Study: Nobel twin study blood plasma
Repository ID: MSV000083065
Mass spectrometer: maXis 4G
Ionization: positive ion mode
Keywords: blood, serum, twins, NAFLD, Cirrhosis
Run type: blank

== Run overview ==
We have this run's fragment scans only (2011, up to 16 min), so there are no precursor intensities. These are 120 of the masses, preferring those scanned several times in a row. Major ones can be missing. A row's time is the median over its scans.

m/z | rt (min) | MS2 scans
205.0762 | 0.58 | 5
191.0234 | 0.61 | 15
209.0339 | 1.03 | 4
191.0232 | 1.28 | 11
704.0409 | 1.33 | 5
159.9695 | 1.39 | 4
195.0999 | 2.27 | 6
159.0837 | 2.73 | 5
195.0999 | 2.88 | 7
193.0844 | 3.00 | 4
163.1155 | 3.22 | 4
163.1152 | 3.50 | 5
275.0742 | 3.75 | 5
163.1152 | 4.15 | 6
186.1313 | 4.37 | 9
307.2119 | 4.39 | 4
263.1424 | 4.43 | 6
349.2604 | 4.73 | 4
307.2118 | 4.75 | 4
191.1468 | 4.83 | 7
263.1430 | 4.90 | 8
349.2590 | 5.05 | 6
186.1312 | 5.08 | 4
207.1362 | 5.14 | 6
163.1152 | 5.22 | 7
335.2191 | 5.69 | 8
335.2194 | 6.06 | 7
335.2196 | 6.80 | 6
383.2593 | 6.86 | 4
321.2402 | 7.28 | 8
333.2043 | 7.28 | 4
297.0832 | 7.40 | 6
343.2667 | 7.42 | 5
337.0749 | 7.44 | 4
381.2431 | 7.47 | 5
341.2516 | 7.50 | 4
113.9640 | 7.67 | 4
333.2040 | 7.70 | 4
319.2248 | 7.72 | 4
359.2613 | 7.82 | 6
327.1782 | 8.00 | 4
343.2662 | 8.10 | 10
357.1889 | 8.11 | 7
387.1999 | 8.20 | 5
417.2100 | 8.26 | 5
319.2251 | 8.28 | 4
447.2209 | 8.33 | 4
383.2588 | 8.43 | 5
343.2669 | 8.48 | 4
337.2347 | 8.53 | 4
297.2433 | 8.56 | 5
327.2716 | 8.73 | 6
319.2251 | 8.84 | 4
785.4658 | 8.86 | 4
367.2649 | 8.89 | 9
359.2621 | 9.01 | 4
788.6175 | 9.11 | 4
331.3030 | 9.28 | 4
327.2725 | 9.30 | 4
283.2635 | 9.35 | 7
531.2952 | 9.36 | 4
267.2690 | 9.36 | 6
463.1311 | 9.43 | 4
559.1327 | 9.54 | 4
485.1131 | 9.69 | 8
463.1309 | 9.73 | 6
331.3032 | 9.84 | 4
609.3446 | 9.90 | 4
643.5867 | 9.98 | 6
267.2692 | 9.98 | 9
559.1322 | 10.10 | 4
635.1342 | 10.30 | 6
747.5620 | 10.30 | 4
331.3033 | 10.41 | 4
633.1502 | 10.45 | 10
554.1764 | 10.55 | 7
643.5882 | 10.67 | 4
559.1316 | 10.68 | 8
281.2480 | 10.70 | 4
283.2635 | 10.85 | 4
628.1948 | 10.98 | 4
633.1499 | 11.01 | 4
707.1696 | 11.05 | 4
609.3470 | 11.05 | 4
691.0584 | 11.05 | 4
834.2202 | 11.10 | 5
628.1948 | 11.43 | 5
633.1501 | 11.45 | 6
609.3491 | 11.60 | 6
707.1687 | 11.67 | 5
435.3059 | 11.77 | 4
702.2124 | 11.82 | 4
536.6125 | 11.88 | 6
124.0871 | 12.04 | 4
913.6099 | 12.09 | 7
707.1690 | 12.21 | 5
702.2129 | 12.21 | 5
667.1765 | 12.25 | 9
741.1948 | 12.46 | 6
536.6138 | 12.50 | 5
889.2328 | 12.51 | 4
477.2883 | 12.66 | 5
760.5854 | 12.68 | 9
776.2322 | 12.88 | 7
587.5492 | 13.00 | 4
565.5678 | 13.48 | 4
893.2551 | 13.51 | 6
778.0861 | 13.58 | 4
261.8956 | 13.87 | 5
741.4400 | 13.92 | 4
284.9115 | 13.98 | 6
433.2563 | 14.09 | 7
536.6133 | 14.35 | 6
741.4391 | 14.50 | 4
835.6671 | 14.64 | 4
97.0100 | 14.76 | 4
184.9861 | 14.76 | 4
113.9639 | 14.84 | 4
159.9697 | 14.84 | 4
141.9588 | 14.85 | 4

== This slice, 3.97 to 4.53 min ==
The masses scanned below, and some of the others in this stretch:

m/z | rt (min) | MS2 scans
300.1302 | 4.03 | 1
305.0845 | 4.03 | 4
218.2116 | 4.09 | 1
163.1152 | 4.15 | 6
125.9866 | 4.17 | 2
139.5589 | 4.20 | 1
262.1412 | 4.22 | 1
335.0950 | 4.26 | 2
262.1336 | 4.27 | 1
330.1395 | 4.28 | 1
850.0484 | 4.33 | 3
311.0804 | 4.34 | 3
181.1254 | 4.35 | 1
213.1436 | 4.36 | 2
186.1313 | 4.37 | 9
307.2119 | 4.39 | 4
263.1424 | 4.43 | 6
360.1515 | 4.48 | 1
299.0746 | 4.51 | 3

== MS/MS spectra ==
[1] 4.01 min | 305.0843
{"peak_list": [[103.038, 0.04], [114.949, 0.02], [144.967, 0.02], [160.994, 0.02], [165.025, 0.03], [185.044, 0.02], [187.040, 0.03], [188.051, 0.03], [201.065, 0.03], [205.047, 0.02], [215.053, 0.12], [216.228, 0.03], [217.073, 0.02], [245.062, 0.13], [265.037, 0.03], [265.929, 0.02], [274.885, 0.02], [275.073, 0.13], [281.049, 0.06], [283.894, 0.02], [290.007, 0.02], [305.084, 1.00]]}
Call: Neutral losses: CH2O to 275.073.

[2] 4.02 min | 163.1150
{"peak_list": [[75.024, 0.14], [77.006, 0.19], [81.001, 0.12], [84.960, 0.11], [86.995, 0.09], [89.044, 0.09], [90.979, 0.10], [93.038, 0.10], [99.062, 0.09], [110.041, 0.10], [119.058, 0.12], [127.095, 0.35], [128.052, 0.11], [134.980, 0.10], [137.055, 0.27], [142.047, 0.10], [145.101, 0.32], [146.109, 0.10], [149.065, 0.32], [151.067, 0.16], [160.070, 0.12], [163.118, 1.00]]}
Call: Neutral losses: 2 H2O to 127.095.

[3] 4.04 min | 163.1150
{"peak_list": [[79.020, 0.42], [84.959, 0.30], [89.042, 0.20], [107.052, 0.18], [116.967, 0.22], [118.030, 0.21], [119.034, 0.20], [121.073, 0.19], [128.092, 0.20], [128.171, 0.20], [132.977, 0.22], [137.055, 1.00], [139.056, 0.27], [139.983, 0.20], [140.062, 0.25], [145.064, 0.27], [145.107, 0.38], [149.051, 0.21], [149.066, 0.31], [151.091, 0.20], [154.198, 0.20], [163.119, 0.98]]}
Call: Neutral losses: C4H8 to 107.052.

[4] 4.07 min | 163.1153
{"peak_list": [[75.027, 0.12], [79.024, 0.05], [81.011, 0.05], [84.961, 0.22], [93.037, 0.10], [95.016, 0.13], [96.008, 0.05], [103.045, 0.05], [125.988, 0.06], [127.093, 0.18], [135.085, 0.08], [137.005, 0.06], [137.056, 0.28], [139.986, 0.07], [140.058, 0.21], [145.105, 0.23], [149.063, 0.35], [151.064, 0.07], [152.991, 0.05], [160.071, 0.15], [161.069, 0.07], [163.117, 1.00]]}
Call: Neutral losses: H2O to 145.105, C2H4 to 135.085, 2 H2O to 127.093.

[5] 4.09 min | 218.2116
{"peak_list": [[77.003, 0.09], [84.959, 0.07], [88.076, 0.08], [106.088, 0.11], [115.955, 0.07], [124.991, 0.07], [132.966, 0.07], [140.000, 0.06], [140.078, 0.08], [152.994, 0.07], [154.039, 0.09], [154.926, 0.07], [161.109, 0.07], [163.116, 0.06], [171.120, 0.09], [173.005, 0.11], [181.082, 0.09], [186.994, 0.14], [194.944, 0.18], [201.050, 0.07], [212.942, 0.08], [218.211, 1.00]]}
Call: Tentative composition C12H28NO2+.

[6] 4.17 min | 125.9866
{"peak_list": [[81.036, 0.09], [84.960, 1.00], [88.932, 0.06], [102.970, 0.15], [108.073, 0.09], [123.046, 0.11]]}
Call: Likely calcium adduct ion: CaC3H4NO2+.

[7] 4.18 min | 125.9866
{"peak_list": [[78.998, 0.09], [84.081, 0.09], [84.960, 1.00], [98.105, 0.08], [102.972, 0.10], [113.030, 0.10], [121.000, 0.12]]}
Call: Reads as inorganic or metal-containing ion.

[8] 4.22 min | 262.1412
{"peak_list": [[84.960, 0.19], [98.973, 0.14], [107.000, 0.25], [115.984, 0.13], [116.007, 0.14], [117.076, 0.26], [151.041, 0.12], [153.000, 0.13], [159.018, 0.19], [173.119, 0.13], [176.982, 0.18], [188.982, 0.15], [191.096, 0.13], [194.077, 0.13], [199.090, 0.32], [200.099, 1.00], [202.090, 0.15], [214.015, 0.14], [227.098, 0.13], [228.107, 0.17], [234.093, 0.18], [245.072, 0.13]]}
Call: Composition C13H21NNaO3+; not identified further. Another ion of the same compound would help confirm this. Much of the strong signal is not assigned to this ion.

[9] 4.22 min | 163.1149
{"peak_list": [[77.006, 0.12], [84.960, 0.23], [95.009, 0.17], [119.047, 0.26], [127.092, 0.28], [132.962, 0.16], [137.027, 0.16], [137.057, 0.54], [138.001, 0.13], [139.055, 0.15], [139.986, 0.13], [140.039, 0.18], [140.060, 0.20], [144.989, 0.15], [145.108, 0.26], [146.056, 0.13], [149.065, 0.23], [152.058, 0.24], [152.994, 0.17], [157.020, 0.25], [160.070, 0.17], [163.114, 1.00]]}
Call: Tentative composition C8H19OS+. This scan alone may not settle the call. Much of the strong signal is not assigned to this ion.

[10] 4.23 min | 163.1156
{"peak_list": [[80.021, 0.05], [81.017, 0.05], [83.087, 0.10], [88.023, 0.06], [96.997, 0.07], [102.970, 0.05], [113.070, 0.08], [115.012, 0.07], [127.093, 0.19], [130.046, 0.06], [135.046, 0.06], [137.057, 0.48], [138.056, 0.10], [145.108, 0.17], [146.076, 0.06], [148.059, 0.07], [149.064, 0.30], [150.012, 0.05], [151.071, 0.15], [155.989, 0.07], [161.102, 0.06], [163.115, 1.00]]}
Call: Tentative composition C8H19OS+. This scan alone may not settle the call.

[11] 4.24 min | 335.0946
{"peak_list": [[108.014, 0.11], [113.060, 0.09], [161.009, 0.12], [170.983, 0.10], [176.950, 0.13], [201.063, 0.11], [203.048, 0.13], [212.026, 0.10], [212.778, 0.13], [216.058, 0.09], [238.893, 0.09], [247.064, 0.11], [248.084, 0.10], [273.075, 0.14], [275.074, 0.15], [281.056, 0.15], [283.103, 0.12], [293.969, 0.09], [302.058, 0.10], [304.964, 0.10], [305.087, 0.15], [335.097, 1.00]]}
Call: Neutral losses: C2H4O2 to 275.074. Fragments with one fitting formula: 113.060 C6H9O2+.

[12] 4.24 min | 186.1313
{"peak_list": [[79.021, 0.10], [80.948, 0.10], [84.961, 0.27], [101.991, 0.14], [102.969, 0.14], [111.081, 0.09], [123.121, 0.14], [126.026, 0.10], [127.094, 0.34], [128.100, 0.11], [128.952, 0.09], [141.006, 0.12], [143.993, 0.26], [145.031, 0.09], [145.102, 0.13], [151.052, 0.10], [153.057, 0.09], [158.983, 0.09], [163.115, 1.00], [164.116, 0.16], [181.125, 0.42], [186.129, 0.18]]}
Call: No confident match or formula.

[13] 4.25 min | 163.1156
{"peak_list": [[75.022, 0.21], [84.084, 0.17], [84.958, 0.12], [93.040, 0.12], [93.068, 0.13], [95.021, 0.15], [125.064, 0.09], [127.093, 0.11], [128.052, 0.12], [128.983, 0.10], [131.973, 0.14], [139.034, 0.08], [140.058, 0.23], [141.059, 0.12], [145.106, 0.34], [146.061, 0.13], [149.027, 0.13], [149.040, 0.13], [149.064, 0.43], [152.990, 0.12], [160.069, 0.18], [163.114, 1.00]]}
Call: Tentative composition C8H19OS+. This scan alone may not settle the call. Much of the strong signal is not assigned to this ion.

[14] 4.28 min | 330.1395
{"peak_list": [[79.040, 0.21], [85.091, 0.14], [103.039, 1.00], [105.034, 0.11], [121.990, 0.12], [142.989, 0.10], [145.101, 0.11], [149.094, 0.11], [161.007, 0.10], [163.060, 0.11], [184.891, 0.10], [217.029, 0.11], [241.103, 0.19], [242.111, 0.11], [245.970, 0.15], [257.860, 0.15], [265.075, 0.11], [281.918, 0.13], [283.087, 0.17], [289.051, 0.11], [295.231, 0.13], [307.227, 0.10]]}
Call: Fragments with one fitting formula: 103.039 C4H7O3+, 79.040 C2H7O3+. Tentative formulas, best first: C11H24NO10+ 0.10.

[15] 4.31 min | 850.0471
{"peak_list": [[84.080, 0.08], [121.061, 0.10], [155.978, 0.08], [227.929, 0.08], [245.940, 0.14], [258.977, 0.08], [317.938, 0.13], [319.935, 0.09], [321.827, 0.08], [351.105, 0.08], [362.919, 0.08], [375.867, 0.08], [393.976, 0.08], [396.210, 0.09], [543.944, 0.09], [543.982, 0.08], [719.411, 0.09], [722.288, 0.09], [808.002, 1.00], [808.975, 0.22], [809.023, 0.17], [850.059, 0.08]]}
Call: Neutral losses: C3H6 to 808.002. Fragments with one fitting formula: 84.080 C5H10N+.

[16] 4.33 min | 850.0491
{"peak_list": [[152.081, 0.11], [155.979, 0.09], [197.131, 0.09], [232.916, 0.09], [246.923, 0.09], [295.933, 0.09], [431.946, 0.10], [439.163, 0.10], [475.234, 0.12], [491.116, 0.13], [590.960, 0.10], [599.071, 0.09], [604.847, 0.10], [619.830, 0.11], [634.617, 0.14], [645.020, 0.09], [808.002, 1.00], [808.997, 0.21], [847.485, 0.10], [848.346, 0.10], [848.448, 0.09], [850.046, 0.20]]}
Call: Neutral losses: C3H6 to 808.002. Fragments with one fitting formula: 152.081 C7H10N3O+.

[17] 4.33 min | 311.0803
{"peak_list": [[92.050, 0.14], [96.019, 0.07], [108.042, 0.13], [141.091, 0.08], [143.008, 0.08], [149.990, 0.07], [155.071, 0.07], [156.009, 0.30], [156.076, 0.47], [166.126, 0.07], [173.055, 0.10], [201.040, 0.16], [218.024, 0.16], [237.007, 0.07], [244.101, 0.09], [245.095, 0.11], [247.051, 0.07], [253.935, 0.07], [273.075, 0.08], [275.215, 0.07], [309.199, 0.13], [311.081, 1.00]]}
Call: Tentatively Sulfadimethoxine, COc1cc(NS(=O)(=O)c2ccc(N)cc2)nc(OC)n1 (C12H14N4O4S, [M+H]+).
Chance of each structure for C12H14N4O4S [M+H]+: Sulfadimethoxine, COc1cc(NS(=O)(=O)c2ccc(N)cc2)nc(OC)n1: 57% | Sulfadoxine, COc1ncnc(NS(=O)(=O)c2ccc(N)cc2)c1OC: 14% | sulphamoprine, COc1cc(OC)nc(NS(=O)(=O)c2ccc(N)cc2)n1: 6% | other: 23%
Fragment ions: 92.050 C6H6N+ | 96.019 C3H2N3O+ | 141.091 C8H13O2+ | 143.008 C4H3N2O4+ | 155.071 C8H11O3+ | 156.009 C4H4N4OS+• | 156.076 C6H10N3O2+ | 173.055 C6H9N2O4+ | 201.040 C9H5N4O2+ | 237.007 C8H5N4O3S+ | 311.081 C12H15N4O4S+ precursor

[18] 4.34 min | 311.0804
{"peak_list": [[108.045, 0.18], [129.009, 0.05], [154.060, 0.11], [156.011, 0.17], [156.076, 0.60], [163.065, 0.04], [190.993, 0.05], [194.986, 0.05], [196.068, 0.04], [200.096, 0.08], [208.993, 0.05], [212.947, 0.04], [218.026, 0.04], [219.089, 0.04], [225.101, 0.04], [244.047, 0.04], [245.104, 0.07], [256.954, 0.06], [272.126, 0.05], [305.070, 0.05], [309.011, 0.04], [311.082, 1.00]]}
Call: Tentatively Sulfadimethoxine, COc1cc(NS(=O)(=O)c2ccc(N)cc2)nc(OC)n1 (C12H14N4O4S, [M+H]+).
Chance of each structure for C12H14N4O4S [M+H]+: Sulfadimethoxine, COc1cc(NS(=O)(=O)c2ccc(N)cc2)nc(OC)n1: 56% | Sulfadoxine, COc1ncnc(NS(=O)(=O)c2ccc(N)cc2)c1OC: 19% | sulphamoprine, COc1cc(OC)nc(NS(=O)(=O)c2ccc(N)cc2)n1: 15% | other: 10%
Fragment ions: 108.045 C6H6NO+ | 156.011 C6H6NO2S+ | 156.076 C6H10N3O2+ | 163.065 C4H11N4OS+ | 245.104 C12H13N4O2+ | 311.082 C12H15N4O4S+ precursor

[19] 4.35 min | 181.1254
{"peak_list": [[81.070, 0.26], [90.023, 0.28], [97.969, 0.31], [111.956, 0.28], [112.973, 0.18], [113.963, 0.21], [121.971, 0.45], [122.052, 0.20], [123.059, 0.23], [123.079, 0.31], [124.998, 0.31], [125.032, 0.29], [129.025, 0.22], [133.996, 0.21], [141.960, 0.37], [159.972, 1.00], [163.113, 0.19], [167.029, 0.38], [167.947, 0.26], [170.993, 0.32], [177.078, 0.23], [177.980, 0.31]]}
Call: Tentative composition C8H21O2S+. Another ion of the same compound would help confirm this. Much of the strong signal is not assigned to this ion.

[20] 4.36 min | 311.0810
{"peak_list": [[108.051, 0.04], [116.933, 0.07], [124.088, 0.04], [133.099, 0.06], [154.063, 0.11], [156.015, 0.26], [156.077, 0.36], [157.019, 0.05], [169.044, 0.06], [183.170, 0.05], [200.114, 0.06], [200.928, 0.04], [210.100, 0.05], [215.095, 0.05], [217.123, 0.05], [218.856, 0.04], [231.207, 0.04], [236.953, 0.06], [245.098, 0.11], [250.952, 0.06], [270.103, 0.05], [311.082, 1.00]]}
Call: [M+H]+ of C12H14N4O4S; probably Sulfadimethoxine, COc1cc(NS(=O)(=O)c2ccc(N)cc2)nc(OC)n1 or a near isomer.

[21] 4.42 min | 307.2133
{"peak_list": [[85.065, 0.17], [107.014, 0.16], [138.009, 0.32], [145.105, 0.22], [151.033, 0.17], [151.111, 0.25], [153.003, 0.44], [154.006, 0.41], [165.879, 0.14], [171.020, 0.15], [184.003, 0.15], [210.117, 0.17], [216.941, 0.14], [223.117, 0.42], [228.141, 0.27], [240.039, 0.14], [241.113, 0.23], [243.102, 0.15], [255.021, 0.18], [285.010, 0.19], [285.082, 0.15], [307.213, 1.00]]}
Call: Fragments with one fitting formula: 85.065 C5H9O+.

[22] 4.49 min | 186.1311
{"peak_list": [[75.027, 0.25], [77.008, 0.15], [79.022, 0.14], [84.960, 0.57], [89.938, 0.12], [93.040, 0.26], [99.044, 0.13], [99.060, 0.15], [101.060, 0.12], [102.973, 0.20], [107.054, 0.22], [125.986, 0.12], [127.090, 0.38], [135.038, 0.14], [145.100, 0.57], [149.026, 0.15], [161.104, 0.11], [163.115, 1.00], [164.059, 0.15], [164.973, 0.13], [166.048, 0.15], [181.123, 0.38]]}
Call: No confident match or formula.

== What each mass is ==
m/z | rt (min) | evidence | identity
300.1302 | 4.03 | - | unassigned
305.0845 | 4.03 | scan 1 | unassigned
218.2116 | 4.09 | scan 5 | tentatively C12H28NO2+
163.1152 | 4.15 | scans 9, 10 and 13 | tentatively C8H19OS+ (the spectrum may be mixed)
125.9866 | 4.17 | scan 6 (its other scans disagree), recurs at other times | probably a calcium adduct ion (perhaps background, or a peak's tail)
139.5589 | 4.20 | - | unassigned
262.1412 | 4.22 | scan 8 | probably C13H21NNaO3+ (the spectrum may be mixed)
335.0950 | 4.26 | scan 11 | unassigned
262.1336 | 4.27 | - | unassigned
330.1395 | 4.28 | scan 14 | unassigned
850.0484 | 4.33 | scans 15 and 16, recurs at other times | unassigned (perhaps background, or a peak's tail)
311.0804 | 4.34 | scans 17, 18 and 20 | likely Sulfadimethoxine or an isomer, C12H14N4O4S [M+H]+, often an added standard
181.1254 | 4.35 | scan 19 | tentatively C8H21O2S+ (the spectrum may be mixed)
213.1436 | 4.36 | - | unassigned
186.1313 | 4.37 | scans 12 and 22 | unassigned
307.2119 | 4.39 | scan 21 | unassigned
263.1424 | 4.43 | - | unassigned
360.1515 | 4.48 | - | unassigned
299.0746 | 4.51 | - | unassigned